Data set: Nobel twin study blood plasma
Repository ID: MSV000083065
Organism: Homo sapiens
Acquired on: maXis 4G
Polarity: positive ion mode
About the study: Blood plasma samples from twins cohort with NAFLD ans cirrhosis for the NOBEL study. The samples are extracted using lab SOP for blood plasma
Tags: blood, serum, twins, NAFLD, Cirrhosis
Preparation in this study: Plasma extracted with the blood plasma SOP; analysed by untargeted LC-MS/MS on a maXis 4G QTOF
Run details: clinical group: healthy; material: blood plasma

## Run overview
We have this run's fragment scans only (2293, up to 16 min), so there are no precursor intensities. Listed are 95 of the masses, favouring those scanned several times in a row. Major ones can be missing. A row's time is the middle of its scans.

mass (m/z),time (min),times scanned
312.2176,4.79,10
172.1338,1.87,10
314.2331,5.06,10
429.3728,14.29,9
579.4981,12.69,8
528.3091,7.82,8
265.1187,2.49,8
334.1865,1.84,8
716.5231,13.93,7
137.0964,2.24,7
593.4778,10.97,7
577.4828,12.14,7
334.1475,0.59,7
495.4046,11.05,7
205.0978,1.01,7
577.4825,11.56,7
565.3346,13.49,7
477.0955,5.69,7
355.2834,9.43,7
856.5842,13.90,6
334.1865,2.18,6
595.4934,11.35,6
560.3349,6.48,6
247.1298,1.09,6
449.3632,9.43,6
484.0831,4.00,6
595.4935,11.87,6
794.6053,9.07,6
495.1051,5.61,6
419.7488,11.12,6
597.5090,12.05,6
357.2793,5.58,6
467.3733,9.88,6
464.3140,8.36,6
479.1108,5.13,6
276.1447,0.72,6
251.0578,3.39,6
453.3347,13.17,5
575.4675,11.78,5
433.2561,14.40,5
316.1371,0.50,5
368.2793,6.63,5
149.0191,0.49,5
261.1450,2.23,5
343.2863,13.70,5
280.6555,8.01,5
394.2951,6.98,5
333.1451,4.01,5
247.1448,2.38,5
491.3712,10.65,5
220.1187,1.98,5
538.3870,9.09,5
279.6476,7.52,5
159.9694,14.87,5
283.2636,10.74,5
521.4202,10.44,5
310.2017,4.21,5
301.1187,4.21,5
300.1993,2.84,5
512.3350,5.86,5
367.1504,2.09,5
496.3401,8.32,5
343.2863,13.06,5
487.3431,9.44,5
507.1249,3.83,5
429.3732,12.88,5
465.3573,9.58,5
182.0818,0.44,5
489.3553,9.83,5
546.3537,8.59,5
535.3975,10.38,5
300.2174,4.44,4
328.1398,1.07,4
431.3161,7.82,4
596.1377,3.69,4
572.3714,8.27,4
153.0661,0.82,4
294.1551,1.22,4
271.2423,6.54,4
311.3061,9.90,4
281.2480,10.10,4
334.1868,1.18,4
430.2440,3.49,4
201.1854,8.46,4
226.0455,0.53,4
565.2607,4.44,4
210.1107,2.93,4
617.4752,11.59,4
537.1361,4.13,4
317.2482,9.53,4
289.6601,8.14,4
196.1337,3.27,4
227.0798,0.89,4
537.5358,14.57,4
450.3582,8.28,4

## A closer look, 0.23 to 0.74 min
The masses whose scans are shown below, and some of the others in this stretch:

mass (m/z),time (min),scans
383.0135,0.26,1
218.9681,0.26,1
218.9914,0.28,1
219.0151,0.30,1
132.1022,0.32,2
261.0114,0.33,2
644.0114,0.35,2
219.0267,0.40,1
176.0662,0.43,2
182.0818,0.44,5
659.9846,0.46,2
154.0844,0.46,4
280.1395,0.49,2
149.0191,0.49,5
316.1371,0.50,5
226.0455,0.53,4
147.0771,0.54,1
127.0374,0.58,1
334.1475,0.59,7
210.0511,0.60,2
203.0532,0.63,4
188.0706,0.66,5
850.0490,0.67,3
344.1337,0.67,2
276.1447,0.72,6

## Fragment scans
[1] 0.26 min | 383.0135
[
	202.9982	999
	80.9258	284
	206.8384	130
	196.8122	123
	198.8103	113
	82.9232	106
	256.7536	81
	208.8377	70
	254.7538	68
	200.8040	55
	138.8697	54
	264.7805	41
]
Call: Likely inorganic or metal-containing ion.

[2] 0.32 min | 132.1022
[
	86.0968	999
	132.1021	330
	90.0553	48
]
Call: C6H14NO2+; most likely C6H13NO2 as [M+H]+. No structure assigned.
Structure candidates for C6H13NO2 [M+H]+, most likely first: 2-(propylamino)propanoic acid, CCCNC(C)C(=O)O: 10%; Leucine, CC(C)CC(N)C(=O)O: 9%; something else: 81%
Annotated peaks: 132.1021 precursor; 90.0553 C3H8NO2+ (loss of C3H6); 86.0968 C5H12N+ (loss of CH2O2)

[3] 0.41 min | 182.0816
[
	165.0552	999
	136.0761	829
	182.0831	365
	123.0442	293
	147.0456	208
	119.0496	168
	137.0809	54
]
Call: Level 2: Tyrosine | C9H11NO3 | [M+H]+ | c1cc(CC(N)C(=O)O)ccc1O Regioisomers cannot be ruled out by MS2.
Annotated peaks: 182.0831 precursor; 165.0552 C9H9O3+ (loss of NH3); 136.0761 C8H10NO+ (loss of CH2O2); 123.0442 C7H7O2+ (loss of C2H5NO); 119.0496 C8H7O+ (loss of CH5NO2)

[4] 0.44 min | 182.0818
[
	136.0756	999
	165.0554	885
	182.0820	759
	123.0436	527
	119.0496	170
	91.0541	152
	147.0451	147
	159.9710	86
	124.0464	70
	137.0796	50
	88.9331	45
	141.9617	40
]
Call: Tyrosine, C9H11NO3, [M+H]+, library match (level 2). SMILES O=C(O)C(N)Cc1ccc(O)cc1 Stereochemistry is not determined.
Annotated peaks: 182.0820 precursor; 165.0554 C9H9O3+ (loss of NH3); 147.0451 C9H7O2+ (loss of H2O + NH3); 136.0756 C8H10NO+ (loss of CH2O2); 123.0436 C7H7O2+ (loss of C2H5NO); 119.0496 C8H7O+ (loss of CH5NO2); 91.0541 C7H7+ (loss of C2H5NO3)

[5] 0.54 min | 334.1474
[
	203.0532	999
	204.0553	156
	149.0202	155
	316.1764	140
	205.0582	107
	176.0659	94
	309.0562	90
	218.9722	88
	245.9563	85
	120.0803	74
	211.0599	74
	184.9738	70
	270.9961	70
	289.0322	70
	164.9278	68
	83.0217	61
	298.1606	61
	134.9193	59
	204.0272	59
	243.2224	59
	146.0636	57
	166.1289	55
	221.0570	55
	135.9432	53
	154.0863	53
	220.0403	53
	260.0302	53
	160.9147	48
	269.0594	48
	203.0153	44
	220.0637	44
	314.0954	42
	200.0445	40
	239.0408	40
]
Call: Ion formula probably C18H24NO3S+.
Annotated peaks: 203.0532 C12H11OS+ (loss of C6H13NO2); 154.0863 C8H12NO2+ (loss of C10H12OS); 146.0636 C6H12NOS+ (loss of C12H12O2); 120.0803 C8H10N+

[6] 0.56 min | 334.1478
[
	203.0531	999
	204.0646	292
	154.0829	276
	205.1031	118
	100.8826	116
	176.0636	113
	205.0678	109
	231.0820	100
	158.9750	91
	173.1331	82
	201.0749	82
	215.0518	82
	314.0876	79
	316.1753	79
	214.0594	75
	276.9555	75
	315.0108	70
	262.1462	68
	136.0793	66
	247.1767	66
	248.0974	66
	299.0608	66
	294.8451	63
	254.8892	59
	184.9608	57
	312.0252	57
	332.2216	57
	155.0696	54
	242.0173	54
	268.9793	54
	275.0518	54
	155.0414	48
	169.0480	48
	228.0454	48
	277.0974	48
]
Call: Ion formula probably C18H24NO3S+.
Annotated peaks: 203.0531 C12H11OS+ (loss of C6H13NO2); 173.1331 C13H17+ (loss of C5H7NO3S); 136.0793 C5H14NOS+ (loss of C13H10O2)

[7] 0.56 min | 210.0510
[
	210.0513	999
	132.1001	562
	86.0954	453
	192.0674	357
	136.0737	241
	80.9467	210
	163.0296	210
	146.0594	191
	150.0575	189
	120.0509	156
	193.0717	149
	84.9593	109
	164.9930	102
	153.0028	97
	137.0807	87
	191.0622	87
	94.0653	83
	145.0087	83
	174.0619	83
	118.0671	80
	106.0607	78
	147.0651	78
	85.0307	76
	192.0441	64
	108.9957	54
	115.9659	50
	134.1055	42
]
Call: Ion formula probably C6H10ClN5Na+. This ion alone may not settle the call. Some main peaks are unassigned, so the spectrum may be mixed.

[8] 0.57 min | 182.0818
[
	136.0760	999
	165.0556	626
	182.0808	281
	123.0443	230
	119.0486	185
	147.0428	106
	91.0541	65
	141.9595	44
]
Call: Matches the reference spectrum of Tyrosine. Formula C9H11NO3, ion [M+H]+, structure NC(Cc1ccc(O)cc1)C(=O)O.
Annotated peaks: 182.0808 precursor; 165.0556 C9H9O3+ (loss of NH3); 136.0760 C8H10NO+ (loss of CH2O2); 123.0443 C7H7O2+ (loss of C2H5NO); 119.0486 C8H7O+ (loss of CH5NO2); 91.0541 C7H7+ (loss of C2H5NO3)

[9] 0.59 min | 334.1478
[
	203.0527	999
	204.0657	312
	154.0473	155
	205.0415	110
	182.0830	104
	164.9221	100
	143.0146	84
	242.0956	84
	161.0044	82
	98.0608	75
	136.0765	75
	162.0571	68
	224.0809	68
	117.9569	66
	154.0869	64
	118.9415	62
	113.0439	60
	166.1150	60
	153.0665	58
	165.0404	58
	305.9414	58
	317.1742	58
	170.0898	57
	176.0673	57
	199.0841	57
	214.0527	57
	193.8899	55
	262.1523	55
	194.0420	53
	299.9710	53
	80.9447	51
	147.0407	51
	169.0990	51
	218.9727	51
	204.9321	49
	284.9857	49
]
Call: Ion formula probably C18H24NO3S+.
Annotated peaks: 214.0527 C9H12NO3S+ (loss of C9H12); 204.0657 C11H10NO3+ (loss of C7H14S); 203.0527 C12H11OS+ (loss of C6H13NO2); 154.0869 C8H12NO2+ (loss of C10H12OS); 136.0765 C8H10NO+ (loss of C10H14O2S); 98.0608 C5H8NO+

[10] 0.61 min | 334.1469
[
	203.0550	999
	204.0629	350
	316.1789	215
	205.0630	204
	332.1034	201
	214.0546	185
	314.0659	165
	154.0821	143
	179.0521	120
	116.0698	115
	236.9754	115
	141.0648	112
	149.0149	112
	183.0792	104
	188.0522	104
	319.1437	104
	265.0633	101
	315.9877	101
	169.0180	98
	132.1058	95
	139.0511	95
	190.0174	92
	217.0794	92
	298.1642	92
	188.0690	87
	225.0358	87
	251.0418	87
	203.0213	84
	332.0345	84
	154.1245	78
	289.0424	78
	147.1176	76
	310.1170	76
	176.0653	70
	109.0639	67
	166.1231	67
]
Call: Ion formula probably C18H24NO3S+. A better scan would help confirm this. Some main peaks are unassigned, so the spectrum may be mixed.

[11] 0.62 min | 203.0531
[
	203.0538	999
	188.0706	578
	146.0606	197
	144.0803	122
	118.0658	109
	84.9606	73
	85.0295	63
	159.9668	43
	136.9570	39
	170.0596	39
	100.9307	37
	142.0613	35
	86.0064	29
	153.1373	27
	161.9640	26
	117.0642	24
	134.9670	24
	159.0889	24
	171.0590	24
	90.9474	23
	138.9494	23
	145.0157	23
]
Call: Ion formula probably C12H11OS+. May be an in-source fragment. Some main peaks are unassigned, so the spectrum may be mixed.

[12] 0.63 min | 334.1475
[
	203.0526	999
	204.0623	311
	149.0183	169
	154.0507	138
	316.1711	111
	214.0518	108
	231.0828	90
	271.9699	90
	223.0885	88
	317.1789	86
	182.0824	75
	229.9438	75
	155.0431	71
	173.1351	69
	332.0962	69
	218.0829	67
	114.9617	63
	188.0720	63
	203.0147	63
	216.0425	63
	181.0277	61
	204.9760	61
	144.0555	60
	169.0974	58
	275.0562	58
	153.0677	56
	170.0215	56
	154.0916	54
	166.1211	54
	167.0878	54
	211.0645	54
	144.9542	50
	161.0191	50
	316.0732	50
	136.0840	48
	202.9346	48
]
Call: Ion formula probably C18H24NO3S+.
Annotated peaks: 203.0526 C12H11OS+ (loss of C6H13NO2); 188.0720 C11H10NO2+ (loss of C7H14OS); 182.0824 C9H12NO3+ (loss of C9H12S); 154.0507 C7H8NO3+ (loss of C11H16S)

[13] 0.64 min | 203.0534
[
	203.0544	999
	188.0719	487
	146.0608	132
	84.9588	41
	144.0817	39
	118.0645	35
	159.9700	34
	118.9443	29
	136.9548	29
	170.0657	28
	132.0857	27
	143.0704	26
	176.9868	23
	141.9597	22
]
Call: Ion formula probably C12H11OS+. May be an in-source fragment.

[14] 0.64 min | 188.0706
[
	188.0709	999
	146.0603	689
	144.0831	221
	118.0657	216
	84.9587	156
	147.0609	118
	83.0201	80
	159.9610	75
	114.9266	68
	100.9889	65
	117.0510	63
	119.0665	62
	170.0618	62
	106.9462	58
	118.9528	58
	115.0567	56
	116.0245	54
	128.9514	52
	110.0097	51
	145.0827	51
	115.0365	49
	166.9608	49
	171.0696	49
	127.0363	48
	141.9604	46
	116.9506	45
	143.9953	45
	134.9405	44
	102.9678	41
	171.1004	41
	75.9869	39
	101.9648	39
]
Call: The ion is C11H10NO2+.
Annotated peaks: 188.0709 precursor; 146.0603 C9H8NO+ (loss of C2H2O); 118.0657 C8H8N+ (loss of C3H2O2)

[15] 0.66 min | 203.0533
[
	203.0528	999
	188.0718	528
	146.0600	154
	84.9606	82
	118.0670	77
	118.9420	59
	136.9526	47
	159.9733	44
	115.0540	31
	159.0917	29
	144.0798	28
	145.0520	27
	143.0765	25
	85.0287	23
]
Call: Ion formula probably C12H11OS+. May be an in-source fragment.

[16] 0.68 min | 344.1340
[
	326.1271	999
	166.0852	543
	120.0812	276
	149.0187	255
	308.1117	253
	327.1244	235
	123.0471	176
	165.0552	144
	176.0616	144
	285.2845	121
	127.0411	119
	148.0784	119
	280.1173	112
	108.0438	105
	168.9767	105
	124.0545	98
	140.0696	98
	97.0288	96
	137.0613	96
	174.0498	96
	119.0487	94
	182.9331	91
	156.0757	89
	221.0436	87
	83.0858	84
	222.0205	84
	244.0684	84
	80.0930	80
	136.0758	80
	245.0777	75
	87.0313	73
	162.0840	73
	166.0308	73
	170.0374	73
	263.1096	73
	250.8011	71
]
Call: The ion is C15H22NO8+. A better scan would help confirm this.

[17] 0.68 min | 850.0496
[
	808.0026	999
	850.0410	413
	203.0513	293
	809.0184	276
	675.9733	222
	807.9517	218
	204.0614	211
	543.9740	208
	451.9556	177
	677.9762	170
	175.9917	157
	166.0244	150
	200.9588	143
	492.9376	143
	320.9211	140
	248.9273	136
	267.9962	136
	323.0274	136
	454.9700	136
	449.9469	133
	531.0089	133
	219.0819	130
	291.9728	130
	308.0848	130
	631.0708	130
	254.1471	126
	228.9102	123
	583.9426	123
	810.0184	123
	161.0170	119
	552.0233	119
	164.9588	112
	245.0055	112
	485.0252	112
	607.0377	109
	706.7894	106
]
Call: Neutral losses: C3H6 to 808.0026. Small ions: 166.0244 C6H4N3O3+.

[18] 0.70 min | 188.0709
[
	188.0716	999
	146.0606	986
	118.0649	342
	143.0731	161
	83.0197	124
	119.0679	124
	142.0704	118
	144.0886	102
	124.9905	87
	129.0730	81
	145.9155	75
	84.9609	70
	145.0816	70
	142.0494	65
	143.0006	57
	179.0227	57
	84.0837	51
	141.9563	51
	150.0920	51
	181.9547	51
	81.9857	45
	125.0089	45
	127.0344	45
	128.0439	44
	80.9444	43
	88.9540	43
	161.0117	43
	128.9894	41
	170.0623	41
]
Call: The ion is C11H10NO2+.
Annotated peaks: 188.0716 precursor; 146.0606 C9H8NO+ (loss of C2H2O); 143.0731 C10H9N+•; 118.0649 C8H8N+ (loss of C3H2O2)

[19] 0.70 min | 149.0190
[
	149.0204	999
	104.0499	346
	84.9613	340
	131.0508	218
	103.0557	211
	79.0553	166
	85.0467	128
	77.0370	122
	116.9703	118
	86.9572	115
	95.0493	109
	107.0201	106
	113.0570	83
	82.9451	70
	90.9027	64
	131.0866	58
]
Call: Unknown.

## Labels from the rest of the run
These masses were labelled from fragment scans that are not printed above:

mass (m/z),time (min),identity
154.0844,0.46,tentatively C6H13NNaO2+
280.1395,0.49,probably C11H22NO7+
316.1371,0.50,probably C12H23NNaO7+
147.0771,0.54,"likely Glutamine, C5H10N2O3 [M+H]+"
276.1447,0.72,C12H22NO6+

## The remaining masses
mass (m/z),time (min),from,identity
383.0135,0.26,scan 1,probably an inorganic or metal-containing ion
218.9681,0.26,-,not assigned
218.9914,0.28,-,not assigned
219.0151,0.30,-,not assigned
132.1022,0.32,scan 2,probably C6H13NO2 [M+H]+
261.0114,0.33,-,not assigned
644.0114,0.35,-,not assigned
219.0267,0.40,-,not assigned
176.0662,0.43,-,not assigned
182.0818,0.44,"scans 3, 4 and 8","putatively Tyrosine, C9H11NO3 [M+H]+"
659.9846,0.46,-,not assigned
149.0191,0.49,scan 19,not assigned
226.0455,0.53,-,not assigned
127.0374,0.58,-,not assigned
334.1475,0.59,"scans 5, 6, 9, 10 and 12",tentatively C18H24NO3S+
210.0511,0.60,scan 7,tentatively C6H10ClN5Na+ (the spectrum may be mixed)
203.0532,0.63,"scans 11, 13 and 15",tentatively C12H11OS+ (the spectrum may be mixed)
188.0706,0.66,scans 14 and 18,C11H10NO2+
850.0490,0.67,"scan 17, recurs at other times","not assigned (perhaps background, or a peak's tail)"
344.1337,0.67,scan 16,probably C15H22NO8+